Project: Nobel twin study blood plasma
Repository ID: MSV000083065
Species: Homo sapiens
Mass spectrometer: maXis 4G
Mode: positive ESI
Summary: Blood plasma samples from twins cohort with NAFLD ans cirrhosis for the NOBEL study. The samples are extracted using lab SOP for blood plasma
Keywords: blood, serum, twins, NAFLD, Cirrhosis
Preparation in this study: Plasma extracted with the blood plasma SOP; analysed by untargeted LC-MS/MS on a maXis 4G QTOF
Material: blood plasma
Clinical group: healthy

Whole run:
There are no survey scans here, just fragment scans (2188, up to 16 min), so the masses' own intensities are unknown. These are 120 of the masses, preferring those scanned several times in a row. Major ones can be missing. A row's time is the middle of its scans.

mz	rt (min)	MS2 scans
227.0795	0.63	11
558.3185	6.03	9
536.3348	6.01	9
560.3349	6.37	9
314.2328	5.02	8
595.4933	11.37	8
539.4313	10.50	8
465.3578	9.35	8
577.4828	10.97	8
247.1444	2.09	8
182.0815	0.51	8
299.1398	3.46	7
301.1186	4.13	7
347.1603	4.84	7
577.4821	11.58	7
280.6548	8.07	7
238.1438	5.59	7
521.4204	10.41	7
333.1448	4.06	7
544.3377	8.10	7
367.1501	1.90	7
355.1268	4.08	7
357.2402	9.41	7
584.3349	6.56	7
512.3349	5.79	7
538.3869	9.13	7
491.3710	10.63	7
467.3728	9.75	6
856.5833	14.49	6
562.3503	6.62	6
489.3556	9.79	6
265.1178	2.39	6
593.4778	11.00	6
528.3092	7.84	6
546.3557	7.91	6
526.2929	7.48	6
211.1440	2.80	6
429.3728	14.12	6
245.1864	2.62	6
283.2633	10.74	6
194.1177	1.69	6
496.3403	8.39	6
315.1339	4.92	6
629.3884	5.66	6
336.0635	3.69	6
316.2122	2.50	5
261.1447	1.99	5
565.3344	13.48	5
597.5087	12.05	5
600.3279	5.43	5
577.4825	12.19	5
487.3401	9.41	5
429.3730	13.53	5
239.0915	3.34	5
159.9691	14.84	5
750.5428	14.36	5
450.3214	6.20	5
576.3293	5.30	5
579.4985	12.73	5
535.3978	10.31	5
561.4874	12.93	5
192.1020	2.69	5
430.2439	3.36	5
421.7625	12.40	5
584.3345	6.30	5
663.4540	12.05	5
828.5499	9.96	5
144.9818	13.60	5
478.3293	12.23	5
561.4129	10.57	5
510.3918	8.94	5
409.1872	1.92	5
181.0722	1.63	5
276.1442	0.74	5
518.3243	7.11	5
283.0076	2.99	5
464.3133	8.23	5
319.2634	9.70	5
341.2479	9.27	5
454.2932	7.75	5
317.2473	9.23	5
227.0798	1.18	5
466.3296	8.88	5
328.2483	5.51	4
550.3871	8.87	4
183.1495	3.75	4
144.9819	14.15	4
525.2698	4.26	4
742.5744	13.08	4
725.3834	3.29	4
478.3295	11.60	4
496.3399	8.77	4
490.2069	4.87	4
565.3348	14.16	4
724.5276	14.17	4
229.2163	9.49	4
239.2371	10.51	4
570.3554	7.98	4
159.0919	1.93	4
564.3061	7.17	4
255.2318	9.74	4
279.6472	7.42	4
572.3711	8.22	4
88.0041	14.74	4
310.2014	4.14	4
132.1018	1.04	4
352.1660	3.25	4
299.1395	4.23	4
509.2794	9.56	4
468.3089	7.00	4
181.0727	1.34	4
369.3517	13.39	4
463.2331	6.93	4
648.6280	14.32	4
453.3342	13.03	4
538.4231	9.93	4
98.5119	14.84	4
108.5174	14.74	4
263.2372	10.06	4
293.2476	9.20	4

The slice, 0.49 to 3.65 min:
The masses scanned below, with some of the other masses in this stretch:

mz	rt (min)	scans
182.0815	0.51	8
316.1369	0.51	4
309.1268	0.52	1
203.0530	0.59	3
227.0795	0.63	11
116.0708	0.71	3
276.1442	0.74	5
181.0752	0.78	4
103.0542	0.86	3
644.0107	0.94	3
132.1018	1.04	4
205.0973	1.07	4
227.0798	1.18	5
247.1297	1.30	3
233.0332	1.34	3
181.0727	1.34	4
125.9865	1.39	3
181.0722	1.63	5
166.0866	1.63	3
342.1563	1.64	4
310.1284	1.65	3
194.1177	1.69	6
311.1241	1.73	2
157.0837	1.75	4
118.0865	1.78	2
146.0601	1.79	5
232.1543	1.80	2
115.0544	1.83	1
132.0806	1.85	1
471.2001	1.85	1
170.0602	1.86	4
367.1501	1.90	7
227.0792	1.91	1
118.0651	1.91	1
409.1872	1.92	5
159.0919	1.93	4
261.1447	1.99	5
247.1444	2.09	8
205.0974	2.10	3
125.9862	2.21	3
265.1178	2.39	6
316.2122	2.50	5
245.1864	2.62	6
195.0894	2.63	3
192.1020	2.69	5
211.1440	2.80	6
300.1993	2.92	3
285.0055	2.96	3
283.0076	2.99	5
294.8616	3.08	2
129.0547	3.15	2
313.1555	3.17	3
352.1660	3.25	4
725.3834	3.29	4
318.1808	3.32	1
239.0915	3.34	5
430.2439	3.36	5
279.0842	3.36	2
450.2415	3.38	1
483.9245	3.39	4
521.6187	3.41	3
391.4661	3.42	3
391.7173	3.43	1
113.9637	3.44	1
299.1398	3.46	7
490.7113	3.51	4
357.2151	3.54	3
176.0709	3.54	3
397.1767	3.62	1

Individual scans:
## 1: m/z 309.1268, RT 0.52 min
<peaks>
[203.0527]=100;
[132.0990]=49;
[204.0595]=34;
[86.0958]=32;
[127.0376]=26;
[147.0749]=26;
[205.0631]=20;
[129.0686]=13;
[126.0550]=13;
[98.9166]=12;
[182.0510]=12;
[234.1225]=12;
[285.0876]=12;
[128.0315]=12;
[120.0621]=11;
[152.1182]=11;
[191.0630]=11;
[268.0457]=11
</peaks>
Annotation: Losses from the precursor: C6H10O5 to 147.0749. Low-mass fragments fit 126.0550 C6H8NO2+, 86.0958 C5H12N+. Commonly read as 86.0958 (leucine or isoleucine immonium), though other structures fit.

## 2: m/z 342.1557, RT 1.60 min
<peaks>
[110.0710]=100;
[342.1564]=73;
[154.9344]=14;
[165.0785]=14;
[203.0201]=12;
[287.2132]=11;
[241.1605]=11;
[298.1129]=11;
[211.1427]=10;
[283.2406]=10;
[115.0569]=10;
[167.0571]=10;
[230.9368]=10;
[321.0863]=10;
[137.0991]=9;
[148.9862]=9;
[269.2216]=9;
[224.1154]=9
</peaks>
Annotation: The ion is C17H20N5O3+. This scan alone may not settle the call.
Assigned peaks:
- 110.0710 = C5H8N3+
- 165.0785 = C9H11NO2+•
- 342.1564 = precursor

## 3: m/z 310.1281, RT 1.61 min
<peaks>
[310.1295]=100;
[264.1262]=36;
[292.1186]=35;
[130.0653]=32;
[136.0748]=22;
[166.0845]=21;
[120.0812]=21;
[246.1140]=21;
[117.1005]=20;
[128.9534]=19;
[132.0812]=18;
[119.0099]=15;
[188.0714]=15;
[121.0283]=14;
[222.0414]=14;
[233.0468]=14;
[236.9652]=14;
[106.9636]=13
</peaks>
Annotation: Best ion formula, uncertain: C15H20NO6+.

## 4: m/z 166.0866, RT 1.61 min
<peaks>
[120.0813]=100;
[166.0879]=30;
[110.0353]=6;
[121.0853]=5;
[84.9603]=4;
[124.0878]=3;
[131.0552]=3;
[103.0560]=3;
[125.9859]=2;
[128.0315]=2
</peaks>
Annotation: The ion is C9H12NO2+. This scan alone may not settle the call.
Assigned peaks:
- 120.0813 = C8H10N+
- 166.0879 = precursor

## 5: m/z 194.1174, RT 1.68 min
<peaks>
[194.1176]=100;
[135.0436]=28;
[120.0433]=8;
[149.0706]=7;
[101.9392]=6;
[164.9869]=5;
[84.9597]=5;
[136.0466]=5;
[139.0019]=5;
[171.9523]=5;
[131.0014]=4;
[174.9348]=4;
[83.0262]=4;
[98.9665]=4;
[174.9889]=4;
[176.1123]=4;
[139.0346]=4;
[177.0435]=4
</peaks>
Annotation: Likely formula C11H15NO2 ([M+H]+, ion C11H16NO2+).

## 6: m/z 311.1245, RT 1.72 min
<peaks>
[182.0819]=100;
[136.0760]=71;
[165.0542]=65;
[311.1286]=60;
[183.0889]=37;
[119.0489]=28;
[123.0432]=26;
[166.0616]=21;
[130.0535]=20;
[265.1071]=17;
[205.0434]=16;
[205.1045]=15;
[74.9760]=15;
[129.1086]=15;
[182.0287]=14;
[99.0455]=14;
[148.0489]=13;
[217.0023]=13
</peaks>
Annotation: Losses from the precursor: C5H7NO3 to 182.0819. Low-mass fragments fit 136.0760 C8H10NO+. Commonly read as 136.0760 (tyrosine immonium), though other structures fit.

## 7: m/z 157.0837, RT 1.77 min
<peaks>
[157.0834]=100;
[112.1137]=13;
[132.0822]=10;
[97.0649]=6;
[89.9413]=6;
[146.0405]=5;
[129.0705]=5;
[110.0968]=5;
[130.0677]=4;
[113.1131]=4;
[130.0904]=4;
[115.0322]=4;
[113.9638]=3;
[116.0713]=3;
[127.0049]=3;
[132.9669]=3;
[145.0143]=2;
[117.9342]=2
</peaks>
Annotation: No confident match or formula.

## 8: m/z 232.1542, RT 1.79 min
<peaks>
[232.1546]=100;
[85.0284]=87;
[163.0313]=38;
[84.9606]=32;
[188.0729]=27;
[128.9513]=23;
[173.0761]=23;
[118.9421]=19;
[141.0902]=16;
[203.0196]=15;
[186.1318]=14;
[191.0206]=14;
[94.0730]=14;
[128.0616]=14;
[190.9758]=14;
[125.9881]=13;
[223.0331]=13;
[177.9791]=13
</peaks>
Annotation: Best ion formula, uncertain: C11H22NO4+. Much of the strong signal is not assigned to this ion.

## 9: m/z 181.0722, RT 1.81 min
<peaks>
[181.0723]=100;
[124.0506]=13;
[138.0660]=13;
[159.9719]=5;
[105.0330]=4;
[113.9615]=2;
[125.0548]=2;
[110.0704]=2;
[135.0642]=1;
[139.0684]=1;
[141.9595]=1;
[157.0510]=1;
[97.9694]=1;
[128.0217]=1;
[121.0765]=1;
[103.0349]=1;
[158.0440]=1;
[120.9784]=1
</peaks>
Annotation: Tentatively Theophylline, Cn1c(=O)c2[nH]cnc2n(C)c1=O (C7H8N4O2, [M+H]+). Class: Imidazopyrimidines. This scan alone may not settle the call.
Candidates for C7H8N4O2 [M+H]+, with the chance of each:
- Theophylline, Cn1c(=O)c2[nH]cnc2n(C)c1=O: 0.55
- Paraxanthine, Cn1c(O)nc2ncn(C)c2c1=O: 0.10
- not listed: 0.35
Assigned peaks:
- 110.0704 = C5H8N3+
- 124.0506 = C5H6N3O+
- 138.0660 = C6H8N3O+
- 181.0723 = precursor

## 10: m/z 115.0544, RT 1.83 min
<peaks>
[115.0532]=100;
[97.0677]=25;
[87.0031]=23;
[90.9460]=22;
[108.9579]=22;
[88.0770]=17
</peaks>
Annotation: Best ion formula, uncertain: C9H7+. May be an in-source fragment.

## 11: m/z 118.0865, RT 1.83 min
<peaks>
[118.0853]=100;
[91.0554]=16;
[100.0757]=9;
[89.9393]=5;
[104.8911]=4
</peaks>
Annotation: The ion is C5H12NO2+.

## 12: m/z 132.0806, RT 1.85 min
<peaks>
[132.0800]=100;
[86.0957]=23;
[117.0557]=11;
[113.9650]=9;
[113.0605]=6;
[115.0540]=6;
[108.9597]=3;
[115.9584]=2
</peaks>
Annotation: The ion is C9H10N+. This scan alone may not settle the call.

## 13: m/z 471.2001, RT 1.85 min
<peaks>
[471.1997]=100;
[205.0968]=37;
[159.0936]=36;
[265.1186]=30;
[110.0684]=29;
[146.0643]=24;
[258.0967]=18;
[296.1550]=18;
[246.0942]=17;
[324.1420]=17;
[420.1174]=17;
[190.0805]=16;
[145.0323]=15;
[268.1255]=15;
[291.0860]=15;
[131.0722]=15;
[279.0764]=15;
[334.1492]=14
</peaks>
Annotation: Best ion formula, uncertain: C22H27N6O6+. This scan alone may not settle the call.

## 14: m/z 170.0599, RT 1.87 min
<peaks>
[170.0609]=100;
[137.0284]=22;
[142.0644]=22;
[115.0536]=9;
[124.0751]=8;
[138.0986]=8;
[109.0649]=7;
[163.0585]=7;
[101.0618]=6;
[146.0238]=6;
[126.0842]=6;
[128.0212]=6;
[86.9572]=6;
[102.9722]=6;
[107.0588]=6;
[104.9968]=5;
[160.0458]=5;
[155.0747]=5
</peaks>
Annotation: The ion is C11H8NO+. This scan alone may not settle the call.

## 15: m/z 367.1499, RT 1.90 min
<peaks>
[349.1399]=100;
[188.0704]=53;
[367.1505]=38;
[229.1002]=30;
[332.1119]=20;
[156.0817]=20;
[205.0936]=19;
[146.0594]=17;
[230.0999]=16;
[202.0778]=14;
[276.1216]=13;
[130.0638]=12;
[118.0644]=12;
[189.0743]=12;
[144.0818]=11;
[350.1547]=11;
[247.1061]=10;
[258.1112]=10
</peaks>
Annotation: [M+H]+ of C17H22N2O7; probably 1-beta-D-Glucopyranosyl-L-tryptophan, NC(Cc1cn(C2OC(CO)C(O)C(O)C2O)c2ccccc12)C(=O)O or a near isomer.
Assigned peaks:
- 118.0644 = C8H8N+
- 146.0594 = C9H8NO+
- 188.0704 = C11H10NO2+
- 202.0778 = C16H10+•
- 258.1112 = C15H16NO3+
- 332.1119 = C17H18NO6+
- 349.1399 = C17H21N2O6+
- 367.1505 = precursor

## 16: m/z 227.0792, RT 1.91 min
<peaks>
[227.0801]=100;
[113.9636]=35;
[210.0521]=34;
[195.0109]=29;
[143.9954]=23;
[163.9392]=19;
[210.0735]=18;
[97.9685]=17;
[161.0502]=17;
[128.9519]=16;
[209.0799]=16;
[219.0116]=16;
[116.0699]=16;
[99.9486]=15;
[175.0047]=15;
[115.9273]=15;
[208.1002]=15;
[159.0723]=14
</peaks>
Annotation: Best ion formula, uncertain: C11H12N2NaO2+. Another ion of the same compound would help confirm this. Much of the strong signal is not assigned to this ion.

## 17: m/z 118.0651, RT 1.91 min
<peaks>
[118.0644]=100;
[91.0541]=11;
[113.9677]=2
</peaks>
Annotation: The ion is C8H8N+. This scan alone may not settle the call.
Assigned peaks:
- 91.0541 = C7H7+
- 118.0644 = precursor

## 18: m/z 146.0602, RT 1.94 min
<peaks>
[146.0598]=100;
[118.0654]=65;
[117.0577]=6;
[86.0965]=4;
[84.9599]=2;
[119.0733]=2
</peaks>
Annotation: The ion is C9H8NO+. This scan alone may not settle the call.
Assigned peaks:
- 118.0654 = C8H8N+
- 146.0598 = precursor

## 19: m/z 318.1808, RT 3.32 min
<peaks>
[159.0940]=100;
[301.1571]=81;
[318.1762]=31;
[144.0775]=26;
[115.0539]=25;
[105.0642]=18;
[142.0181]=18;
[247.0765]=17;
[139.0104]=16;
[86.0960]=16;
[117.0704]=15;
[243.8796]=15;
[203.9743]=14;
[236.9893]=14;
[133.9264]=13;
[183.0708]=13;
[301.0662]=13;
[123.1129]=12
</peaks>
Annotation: Likely formula C17H23N3O3 ([M+H]+, ion C17H24N3O3+). Much of the strong signal is not assigned to this ion.

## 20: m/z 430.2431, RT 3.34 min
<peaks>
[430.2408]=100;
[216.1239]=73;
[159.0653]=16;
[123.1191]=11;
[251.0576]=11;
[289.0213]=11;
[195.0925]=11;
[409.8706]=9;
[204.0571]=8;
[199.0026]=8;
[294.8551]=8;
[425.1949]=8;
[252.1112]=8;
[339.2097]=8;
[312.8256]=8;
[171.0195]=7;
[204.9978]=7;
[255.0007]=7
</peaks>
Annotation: Best ion formula, uncertain: C21H36NO8+. This scan alone may not settle the call.

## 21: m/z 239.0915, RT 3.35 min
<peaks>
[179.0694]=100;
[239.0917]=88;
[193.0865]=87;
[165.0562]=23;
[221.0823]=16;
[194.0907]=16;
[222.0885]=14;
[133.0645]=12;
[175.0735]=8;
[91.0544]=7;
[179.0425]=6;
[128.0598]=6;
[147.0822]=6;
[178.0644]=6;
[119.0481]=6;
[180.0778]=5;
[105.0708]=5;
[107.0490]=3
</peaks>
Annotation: Likely formula C12H14O5 ([M+H]+, ion C12H15O5+).
Candidates for C12H14O5 [M+H]+, with the chance of each:
- 3-carboxy-4-methyl-5-propylene-2-furanpropanoic acid, CC=Cc1oc(CCC(=O)O)c(C(=O)O)c1C: 0.31
- 3,4-dimethyl-5-carboxyethyl-2-furanacrylic acid, Cc1c(C=CC(=O)O)oc(CCC(=O)O)c1C: 0.05
- not listed: 0.64
Assigned peaks:
- 91.0544 = C7H7+
- 119.0481 = C8H7O+
- 133.0645 = C9H9O+
- 179.0694 = C10H11O3+
- 193.0865 = C11H13O3+
- 222.0885 = C12H14O4+•
- 239.0917 = precursor

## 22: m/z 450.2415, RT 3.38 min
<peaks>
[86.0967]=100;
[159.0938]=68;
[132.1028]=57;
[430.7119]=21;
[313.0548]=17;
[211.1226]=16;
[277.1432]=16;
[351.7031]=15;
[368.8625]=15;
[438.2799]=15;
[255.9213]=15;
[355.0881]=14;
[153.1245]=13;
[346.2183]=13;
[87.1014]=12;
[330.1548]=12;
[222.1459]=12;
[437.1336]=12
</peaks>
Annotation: Low-mass fragments fit 86.0967 C5H12N+. Commonly read as 86.0967 (leucine or isoleucine immonium), though other structures fit.

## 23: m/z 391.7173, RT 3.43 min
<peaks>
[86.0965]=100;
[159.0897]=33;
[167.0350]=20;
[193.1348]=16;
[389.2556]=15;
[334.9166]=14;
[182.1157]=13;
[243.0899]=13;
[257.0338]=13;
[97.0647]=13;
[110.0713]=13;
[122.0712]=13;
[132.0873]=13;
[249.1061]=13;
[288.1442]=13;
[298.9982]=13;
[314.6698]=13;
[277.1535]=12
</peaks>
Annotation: Low-mass fragments fit 122.0712 C6H8N3+, 110.0713 C5H8N3+, 97.0647 C6H9O+, 86.0965 C5H12N+. Commonly read as 86.0965 (leucine or isoleucine immonium), though other structures fit.

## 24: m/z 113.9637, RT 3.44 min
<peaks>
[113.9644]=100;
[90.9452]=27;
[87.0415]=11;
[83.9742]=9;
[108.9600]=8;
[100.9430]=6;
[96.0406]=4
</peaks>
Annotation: Likely iron adduct ion: FeC2H4NO+. This scan alone may not settle the call.

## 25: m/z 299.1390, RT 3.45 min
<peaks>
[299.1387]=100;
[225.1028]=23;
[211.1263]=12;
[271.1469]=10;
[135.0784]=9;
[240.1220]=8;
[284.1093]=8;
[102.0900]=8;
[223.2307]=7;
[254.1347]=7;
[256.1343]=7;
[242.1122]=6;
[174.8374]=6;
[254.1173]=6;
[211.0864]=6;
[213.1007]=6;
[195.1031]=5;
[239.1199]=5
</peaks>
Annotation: Best ion formula, uncertain: C17H19N2O3+.

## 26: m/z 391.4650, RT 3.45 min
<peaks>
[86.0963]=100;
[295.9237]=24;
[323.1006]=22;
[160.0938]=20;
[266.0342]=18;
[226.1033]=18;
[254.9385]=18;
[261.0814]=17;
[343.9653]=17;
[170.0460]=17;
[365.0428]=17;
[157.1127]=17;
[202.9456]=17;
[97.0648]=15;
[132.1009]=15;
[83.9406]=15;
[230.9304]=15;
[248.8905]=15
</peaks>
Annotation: Low-mass fragments fit 97.0648 C6H9O+, 86.0963 C5H12N+. Commonly read as 86.0963 (leucine or isoleucine immonium), though other structures fit.

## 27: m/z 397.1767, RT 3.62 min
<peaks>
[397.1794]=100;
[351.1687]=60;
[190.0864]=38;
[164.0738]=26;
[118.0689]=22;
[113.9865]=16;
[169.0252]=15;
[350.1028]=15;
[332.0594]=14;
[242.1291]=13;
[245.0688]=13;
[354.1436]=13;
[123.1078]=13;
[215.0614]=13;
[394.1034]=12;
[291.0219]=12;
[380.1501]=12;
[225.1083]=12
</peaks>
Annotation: Losses from the precursor: NH3 to 380.1501.

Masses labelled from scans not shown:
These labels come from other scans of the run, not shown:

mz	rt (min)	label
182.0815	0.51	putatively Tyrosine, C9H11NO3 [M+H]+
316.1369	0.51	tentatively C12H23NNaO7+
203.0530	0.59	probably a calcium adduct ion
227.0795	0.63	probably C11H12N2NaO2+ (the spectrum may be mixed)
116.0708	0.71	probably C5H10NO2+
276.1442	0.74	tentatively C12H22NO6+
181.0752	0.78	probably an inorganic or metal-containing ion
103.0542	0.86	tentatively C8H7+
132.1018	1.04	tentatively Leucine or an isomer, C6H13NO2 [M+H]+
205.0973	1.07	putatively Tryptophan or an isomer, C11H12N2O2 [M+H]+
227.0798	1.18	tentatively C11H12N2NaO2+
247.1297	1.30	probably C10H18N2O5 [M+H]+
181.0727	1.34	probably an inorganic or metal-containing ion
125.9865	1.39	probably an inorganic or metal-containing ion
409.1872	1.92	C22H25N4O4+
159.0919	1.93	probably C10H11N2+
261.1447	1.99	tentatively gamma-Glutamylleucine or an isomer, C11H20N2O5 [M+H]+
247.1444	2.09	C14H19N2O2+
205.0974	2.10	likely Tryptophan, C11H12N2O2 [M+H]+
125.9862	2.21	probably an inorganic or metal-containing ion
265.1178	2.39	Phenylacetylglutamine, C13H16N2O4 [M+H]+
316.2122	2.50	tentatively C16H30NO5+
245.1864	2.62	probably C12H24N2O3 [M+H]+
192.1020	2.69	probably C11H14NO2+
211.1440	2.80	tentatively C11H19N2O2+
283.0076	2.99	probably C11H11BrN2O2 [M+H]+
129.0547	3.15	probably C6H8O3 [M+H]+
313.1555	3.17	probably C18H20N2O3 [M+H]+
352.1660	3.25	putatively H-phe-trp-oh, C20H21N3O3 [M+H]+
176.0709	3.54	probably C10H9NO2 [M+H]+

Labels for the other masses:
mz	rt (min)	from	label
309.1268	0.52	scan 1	not assigned
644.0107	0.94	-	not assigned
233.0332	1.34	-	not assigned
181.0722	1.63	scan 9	tentatively Theophylline, C7H8N4O2 [M+H]+
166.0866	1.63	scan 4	probably C9H12NO2+
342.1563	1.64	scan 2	probably C17H20N5O3+
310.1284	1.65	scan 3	tentatively C15H20NO6+
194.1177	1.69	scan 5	probably C11H15NO2 [M+H]+
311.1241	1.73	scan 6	not assigned
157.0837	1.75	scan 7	not assigned
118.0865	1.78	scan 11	probably C5H12NO2+
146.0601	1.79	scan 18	probably C9H8NO+
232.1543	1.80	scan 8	tentatively C11H22NO4+ (the spectrum may be mixed)
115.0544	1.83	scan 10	tentatively C9H7+
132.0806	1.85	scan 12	probably C9H10N+
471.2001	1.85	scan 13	tentatively C22H27N6O6+
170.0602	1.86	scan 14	probably C11H8NO+
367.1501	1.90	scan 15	likely 1-beta-D-Glucopyranosyl-L-tryptophan or an isomer, C17H22N2O7 [M+H]+
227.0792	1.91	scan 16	tentatively C11H12N2NaO2+ (the spectrum may be mixed)
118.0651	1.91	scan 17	probably C8H8N+
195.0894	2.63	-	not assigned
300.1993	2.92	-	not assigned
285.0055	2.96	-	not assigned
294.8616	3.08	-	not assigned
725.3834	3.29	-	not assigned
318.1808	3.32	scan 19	probably C17H23N3O3 [M+H]+ (the spectrum may be mixed)
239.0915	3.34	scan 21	probably C12H14O5 [M+H]+
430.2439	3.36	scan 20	tentatively C21H36NO8+
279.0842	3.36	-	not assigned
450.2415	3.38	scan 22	not assigned
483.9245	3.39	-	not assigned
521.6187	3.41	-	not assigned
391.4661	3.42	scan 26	not assigned
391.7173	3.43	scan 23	not assigned
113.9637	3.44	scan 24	probably an iron adduct ion
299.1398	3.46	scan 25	tentatively C17H19N2O3+
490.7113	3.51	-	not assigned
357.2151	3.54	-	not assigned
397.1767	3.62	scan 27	not assigned